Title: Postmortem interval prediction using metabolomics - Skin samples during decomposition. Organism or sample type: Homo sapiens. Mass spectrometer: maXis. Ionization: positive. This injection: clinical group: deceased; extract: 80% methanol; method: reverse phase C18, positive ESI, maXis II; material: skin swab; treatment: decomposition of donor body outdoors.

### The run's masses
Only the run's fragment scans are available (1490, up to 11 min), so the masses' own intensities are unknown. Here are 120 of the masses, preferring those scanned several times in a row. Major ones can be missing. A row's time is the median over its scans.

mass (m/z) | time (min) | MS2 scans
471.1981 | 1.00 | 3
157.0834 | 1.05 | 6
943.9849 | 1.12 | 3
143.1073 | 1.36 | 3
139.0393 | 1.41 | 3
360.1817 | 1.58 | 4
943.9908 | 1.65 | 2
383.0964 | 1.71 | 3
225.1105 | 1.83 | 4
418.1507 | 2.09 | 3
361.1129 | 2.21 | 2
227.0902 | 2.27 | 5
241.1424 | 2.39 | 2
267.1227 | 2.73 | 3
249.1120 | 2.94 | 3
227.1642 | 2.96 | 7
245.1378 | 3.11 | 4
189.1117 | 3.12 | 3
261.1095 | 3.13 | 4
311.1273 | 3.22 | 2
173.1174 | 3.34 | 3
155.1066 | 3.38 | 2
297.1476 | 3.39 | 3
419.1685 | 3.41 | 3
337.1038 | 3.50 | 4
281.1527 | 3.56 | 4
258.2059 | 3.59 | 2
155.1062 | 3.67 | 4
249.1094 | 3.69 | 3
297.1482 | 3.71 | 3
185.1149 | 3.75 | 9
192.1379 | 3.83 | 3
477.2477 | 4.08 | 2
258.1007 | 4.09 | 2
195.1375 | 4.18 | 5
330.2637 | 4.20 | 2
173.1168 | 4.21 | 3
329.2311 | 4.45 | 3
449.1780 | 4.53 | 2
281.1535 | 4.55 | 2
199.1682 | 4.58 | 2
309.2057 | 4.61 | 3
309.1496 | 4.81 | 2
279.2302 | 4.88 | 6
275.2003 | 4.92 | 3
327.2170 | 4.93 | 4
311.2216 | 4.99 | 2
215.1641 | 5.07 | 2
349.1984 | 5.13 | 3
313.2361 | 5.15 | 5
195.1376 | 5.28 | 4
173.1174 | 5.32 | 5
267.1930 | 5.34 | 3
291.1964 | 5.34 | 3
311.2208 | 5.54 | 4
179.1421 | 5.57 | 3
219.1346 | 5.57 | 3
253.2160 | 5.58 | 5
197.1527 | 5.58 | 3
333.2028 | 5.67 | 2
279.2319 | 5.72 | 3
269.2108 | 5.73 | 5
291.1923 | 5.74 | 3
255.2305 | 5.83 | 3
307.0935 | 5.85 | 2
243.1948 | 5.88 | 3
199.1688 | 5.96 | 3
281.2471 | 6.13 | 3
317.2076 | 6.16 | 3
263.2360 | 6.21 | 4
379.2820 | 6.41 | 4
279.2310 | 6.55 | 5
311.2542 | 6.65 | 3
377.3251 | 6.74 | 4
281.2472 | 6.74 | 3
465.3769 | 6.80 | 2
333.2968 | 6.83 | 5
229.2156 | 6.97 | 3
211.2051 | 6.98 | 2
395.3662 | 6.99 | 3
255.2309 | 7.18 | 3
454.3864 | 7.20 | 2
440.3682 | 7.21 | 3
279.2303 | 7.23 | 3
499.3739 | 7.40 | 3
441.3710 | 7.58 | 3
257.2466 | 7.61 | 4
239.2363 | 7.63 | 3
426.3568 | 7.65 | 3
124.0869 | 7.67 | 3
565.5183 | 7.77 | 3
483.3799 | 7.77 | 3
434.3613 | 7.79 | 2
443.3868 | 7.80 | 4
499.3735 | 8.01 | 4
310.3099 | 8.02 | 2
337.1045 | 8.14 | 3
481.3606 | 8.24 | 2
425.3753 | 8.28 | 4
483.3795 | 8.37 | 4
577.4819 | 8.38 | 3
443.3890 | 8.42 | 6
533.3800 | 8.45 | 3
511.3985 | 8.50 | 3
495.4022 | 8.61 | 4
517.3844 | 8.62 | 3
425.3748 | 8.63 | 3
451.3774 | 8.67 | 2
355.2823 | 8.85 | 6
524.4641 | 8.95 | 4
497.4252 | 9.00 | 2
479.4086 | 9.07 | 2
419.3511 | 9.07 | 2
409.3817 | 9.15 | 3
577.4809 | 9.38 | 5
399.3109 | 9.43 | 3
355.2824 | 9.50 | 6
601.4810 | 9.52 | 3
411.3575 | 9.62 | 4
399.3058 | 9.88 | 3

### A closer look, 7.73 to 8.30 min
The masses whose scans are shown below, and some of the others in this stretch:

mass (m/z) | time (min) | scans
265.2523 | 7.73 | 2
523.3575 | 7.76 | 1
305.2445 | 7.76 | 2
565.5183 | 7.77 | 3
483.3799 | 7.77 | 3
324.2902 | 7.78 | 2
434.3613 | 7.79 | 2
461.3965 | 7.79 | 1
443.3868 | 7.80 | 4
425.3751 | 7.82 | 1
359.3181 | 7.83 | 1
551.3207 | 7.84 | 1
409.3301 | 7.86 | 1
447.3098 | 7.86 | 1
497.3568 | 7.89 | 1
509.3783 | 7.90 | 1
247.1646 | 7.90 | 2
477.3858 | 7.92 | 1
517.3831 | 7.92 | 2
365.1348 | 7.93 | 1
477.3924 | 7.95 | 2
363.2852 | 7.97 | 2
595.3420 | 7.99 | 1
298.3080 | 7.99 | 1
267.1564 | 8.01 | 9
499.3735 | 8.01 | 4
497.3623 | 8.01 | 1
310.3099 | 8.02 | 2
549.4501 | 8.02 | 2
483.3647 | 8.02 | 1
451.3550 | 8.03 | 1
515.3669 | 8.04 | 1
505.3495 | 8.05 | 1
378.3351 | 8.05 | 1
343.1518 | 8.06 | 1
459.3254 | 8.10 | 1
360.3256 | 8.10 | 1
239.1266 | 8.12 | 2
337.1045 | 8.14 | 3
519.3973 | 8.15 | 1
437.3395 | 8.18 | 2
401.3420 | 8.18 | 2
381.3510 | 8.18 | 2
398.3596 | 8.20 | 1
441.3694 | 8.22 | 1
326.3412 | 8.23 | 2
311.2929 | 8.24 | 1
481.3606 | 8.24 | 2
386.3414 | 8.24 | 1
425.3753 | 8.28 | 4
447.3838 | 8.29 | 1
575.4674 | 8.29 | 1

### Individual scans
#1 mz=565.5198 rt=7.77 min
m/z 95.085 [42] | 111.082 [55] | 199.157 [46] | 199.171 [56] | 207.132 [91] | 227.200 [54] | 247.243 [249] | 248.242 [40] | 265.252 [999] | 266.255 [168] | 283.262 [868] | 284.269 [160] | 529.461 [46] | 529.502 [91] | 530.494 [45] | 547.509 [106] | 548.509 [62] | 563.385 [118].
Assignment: Ion formula C36H69O4+; adduct and structure open.
Peaks: 95.085 = C7H11+; 199.171 = C12H23O2+; 227.200 = C14H27O2+; 247.243 = C18H31+; 265.252 = C18H33O+; 283.262 = C18H35O2+; 529.502 = C36H65O2+ (2 H2O lost); 547.509 = C36H67O3+ (H2O lost)

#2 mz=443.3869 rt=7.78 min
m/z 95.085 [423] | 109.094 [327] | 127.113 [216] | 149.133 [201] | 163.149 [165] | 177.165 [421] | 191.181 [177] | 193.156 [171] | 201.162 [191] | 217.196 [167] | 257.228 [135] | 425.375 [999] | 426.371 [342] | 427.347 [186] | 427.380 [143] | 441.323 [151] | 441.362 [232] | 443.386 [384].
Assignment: Ion formula C30H51O2+; adduct and structure open.
Ranked candidates for C30H50O2 [M+H]+: 3-epi-glochidiol, C=C(C)C1CCC2(C)CCC3(C)C(CCC4C5(C)C(O)CC(O)C(C)(C)C5CCC43C)C12 0.13; Betulin, C=C(C)C1CCC2(CO)CCC3(C)C(CCC4C5(C)CCC(O)C(C)(C)C5CCC43C)C12 0.06; Calenduladiol, C=C(C)C1CCC2(C)C(O)CC3(C)C(CCC4C5(C)CCC(O)C(C)(C)C5CCC43C)C12 0.05; none of these 0.76
Peaks: 95.085 = C7H11+; 127.113 = C8H15O+; 149.133 = C11H17+; 163.149 = C12H19+; 177.165 = C13H21+; 191.181 = C14H23+; 201.162 = C15H21+; 217.196 = C16H25+; 257.228 = C19H29+ (C11H22O2 lost); 425.375 = C30H49O+ (H2O lost); 443.386 = precursor

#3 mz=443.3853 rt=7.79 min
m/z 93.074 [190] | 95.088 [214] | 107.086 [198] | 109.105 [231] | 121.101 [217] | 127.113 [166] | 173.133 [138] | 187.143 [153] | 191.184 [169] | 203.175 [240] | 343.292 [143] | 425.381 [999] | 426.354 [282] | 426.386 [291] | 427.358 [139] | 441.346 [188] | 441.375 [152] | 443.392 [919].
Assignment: Ion formula C30H51O2+; adduct and structure open.

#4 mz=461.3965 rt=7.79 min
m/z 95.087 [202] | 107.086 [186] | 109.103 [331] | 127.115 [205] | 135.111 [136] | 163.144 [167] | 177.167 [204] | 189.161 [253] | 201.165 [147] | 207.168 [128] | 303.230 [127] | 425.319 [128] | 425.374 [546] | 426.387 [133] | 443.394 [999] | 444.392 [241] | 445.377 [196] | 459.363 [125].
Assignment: Ion formula C30H53O3+; adduct and structure open. Some main peaks are unassigned, so the spectrum may be mixed.

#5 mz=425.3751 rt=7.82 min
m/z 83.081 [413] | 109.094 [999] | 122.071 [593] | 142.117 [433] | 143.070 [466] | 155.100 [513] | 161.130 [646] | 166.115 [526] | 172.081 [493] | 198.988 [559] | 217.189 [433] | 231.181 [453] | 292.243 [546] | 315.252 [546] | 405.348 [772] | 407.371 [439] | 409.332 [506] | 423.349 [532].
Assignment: Best ion formula, uncertain: C30H49O+. A better scan would help confirm this. Some main peaks are unassigned, so the spectrum may be mixed.

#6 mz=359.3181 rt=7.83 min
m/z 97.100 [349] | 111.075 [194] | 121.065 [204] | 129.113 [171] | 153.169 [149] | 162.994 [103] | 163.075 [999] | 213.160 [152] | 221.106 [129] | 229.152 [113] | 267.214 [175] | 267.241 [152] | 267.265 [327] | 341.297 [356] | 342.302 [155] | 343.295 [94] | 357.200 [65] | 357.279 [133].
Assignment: Ion formula C21H43O4+; adduct and structure open. A better scan would help confirm this. Some main peaks are unassigned, so the spectrum may be mixed.

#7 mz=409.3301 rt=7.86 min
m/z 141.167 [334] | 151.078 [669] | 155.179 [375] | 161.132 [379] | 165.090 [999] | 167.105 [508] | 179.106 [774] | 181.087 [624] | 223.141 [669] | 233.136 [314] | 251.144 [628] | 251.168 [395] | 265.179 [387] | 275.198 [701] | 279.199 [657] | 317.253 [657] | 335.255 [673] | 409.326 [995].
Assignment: Small ions: 155.179 C11H23+. No formula scored well. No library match.

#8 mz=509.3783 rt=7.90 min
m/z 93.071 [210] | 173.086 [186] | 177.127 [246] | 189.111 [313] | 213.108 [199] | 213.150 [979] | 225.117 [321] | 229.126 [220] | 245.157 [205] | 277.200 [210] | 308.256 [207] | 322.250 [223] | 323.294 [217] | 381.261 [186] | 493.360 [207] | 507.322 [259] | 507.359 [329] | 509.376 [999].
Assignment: Small ions: 93.071 C7H9+. No formula scored well. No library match.

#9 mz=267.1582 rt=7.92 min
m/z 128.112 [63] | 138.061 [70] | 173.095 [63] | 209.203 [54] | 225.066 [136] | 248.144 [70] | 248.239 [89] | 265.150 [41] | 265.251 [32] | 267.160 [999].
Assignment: Ion formula C15H23O4+; adduct and structure open. A better scan would help confirm this.

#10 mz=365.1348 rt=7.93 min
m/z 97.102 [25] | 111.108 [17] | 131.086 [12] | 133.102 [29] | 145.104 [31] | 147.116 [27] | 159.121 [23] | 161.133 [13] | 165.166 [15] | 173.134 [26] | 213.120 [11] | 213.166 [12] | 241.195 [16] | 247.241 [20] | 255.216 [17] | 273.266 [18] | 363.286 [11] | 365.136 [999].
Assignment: Best ion formula, uncertain: C20H22NaO5+. Another ion of the same compound would help confirm this.

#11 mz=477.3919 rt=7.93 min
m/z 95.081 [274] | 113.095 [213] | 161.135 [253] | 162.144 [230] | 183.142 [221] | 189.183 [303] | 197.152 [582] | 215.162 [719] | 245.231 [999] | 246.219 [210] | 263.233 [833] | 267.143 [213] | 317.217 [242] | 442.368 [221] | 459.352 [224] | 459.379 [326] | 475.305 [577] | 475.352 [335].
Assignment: Best ion formula, uncertain: C30H53O4+. Some main peaks are unassigned, so the spectrum may be mixed.

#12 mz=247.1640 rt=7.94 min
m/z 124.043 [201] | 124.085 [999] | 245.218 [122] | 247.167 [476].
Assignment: Best ion formula, uncertain: C12H19N6+. A better scan would help confirm this. Some main peaks are unassigned, so the spectrum may be mixed.

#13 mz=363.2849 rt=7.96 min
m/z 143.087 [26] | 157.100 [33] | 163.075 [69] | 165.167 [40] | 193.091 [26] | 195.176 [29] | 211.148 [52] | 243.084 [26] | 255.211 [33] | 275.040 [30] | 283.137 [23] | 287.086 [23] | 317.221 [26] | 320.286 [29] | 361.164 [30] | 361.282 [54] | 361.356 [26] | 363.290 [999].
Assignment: Best ion formula, uncertain: C21H40NaO3+. Another ion of the same compound would help confirm this.

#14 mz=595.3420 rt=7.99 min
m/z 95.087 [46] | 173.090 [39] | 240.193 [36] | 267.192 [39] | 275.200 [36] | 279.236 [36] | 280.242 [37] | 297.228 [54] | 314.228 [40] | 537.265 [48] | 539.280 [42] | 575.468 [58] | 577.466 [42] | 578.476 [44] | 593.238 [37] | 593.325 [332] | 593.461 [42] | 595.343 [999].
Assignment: Best ion formula, uncertain: C30H52NaO10+. Another ion of the same compound would help confirm this.

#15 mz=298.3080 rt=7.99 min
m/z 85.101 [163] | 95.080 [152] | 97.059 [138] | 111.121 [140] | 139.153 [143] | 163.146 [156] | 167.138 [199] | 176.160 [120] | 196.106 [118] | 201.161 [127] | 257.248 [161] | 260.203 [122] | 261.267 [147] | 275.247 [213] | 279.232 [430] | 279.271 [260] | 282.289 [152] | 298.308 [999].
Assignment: Best ion formula, uncertain: C19H40NO+. A better scan would help confirm this. Some main peaks are unassigned, so the spectrum may be mixed.

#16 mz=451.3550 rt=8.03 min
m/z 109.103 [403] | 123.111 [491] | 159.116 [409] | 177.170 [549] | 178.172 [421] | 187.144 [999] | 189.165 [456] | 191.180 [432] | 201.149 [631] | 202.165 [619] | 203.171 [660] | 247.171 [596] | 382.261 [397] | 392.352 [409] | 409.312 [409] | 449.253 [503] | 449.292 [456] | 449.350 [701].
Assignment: Ion formula C31H47O2+; adduct and structure open. A better scan would help confirm this. Some main peaks are unassigned, so the spectrum may be mixed.

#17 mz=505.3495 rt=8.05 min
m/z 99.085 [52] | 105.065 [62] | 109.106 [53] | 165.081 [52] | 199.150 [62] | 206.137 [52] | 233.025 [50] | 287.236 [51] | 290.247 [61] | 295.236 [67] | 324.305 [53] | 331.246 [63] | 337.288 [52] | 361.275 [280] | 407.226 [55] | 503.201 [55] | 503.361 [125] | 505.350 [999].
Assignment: Best ion formula, uncertain: C30H49O6+.

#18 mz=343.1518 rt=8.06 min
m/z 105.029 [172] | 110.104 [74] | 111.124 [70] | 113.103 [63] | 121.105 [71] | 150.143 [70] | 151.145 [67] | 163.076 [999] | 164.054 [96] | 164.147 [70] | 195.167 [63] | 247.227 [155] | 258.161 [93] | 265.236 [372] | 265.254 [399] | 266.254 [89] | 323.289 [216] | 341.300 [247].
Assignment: Likely Di(propylene glycol) dibenzoate, CC(COCC(C)OC(=O)c1ccccc1)OC(=O)c1ccccc1 or a close isomer (C20H22O5, [M+H]+). Some main peaks are unassigned, so the spectrum may be mixed.

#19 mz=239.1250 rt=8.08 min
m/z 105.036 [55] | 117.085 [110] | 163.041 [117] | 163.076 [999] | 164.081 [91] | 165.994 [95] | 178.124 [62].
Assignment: C13H19O4+; most likely C13H18O4 as [M+H]+. No structure assigned. A better scan would help confirm this.
Ranked candidates for C13H18O4 [M+H]+: 3-(3-hydroxypropoxy)propyl benzoate, O=C(OCCCOCCCO)c1ccccc1 0.14; 1-(2-hydroxypropoxy)propan-2-yl benzoate, CC(O)COCC(C)OC(=O)c1ccccc1 0.07; 1-(1-hydroxypropan-2-yloxy)propan-2-yl benzoate, CC(CO)OCC(C)OC(=O)c1ccccc1 0.05; 2-(2-hydroxypropoxy)propyl benzoate, CC(O)COC(C)COC(=O)c1ccccc1 0.05; none of these 0.69
Peaks: 163.076 = C10H11O2+ (C3H8O2 lost)

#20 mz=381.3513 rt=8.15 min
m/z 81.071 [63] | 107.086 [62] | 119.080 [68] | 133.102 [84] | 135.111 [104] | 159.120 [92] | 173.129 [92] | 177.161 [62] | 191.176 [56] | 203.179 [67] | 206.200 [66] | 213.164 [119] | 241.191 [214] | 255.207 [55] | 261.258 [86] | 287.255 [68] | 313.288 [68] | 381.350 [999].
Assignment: Best ion formula, uncertain: C28H45+. A better scan would help confirm this.

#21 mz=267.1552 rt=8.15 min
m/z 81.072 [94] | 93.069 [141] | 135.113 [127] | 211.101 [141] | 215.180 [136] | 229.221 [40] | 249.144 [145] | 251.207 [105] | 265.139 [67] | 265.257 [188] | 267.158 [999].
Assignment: Ion formula C15H23O4+; adduct and structure open. A better scan would help confirm this.

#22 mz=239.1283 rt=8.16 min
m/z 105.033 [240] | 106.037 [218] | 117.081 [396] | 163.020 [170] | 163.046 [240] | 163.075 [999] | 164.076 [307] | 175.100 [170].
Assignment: Ion formula C13H19O4+; adduct and structure open. A better scan would help confirm this. Some main peaks are unassigned, so the spectrum may be mixed.

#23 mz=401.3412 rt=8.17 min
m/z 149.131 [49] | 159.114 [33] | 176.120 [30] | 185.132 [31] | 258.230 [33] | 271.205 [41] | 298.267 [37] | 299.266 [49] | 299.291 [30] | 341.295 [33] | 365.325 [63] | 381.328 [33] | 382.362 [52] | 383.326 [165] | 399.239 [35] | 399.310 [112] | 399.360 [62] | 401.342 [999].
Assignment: Best ion formula, uncertain: C27H45O2+.

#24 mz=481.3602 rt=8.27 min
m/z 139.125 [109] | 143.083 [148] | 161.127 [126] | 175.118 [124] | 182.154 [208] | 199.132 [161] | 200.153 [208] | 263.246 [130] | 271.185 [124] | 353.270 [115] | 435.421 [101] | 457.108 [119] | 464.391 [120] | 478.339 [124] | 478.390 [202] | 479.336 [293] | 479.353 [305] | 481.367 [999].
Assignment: Small ions: 139.125 C8H15N2+. No formula scored well. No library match.

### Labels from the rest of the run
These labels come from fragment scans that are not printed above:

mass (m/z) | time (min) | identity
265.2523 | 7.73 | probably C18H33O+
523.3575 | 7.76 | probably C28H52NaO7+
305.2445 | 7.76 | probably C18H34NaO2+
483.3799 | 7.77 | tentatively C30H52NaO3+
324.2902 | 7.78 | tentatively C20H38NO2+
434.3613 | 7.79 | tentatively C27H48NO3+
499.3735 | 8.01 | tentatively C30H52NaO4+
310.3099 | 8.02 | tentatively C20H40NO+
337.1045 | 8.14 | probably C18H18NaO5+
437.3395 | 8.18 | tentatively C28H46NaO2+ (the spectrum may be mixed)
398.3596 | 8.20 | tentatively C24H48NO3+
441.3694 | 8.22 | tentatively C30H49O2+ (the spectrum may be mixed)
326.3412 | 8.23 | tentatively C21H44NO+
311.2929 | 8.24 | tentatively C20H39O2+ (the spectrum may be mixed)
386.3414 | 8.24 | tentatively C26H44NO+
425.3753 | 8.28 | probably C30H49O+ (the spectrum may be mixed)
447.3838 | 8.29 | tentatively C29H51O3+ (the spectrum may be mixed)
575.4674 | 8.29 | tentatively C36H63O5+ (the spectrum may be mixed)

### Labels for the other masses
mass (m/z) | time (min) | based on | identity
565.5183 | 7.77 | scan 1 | C36H69O4+
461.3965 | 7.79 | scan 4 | probably C30H53O3+ (the spectrum may be mixed)
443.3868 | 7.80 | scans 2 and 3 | C30H51O2+
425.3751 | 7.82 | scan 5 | tentatively C30H49O+ (the spectrum may be mixed)
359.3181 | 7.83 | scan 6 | probably C21H43O4+ (the spectrum may be mixed)
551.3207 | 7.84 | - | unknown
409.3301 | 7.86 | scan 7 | unknown
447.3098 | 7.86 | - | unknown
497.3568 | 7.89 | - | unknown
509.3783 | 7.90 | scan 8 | unknown
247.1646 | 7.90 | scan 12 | tentatively C12H19N6+ (the spectrum may be mixed)
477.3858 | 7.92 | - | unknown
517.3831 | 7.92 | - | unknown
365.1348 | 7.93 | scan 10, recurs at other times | tentatively C20H22NaO5+ (perhaps background, or a peak's tail)
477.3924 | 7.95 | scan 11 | tentatively C30H53O4+ (the spectrum may be mixed)
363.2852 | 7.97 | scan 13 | tentatively C21H40NaO3+
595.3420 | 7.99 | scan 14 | tentatively C30H52NaO10+
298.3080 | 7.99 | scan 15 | tentatively C19H40NO+ (the spectrum may be mixed)
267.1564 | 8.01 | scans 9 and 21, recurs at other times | probably C15H23O4+ (perhaps background, or a peak's tail)
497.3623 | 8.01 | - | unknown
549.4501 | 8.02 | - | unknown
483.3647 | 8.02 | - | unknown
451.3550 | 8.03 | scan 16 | probably C31H47O2+ (the spectrum may be mixed)
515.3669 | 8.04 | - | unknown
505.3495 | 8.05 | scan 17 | tentatively C30H49O6+
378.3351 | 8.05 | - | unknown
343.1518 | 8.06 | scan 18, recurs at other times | likely Di(propylene glycol) dibenzoate or an isomer, C20H22O5 [M+H]+ (the spectrum may be mixed), usually a lab contaminant (perhaps background, or a peak's tail)
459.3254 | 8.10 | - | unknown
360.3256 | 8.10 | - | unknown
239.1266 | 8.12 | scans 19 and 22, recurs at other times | probably C13H18O4 [M+H]+ (perhaps background, or a peak's tail)
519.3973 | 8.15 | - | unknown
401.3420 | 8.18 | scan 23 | tentatively C27H45O2+
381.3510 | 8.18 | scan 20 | tentatively C28H45+
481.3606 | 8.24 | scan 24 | unknown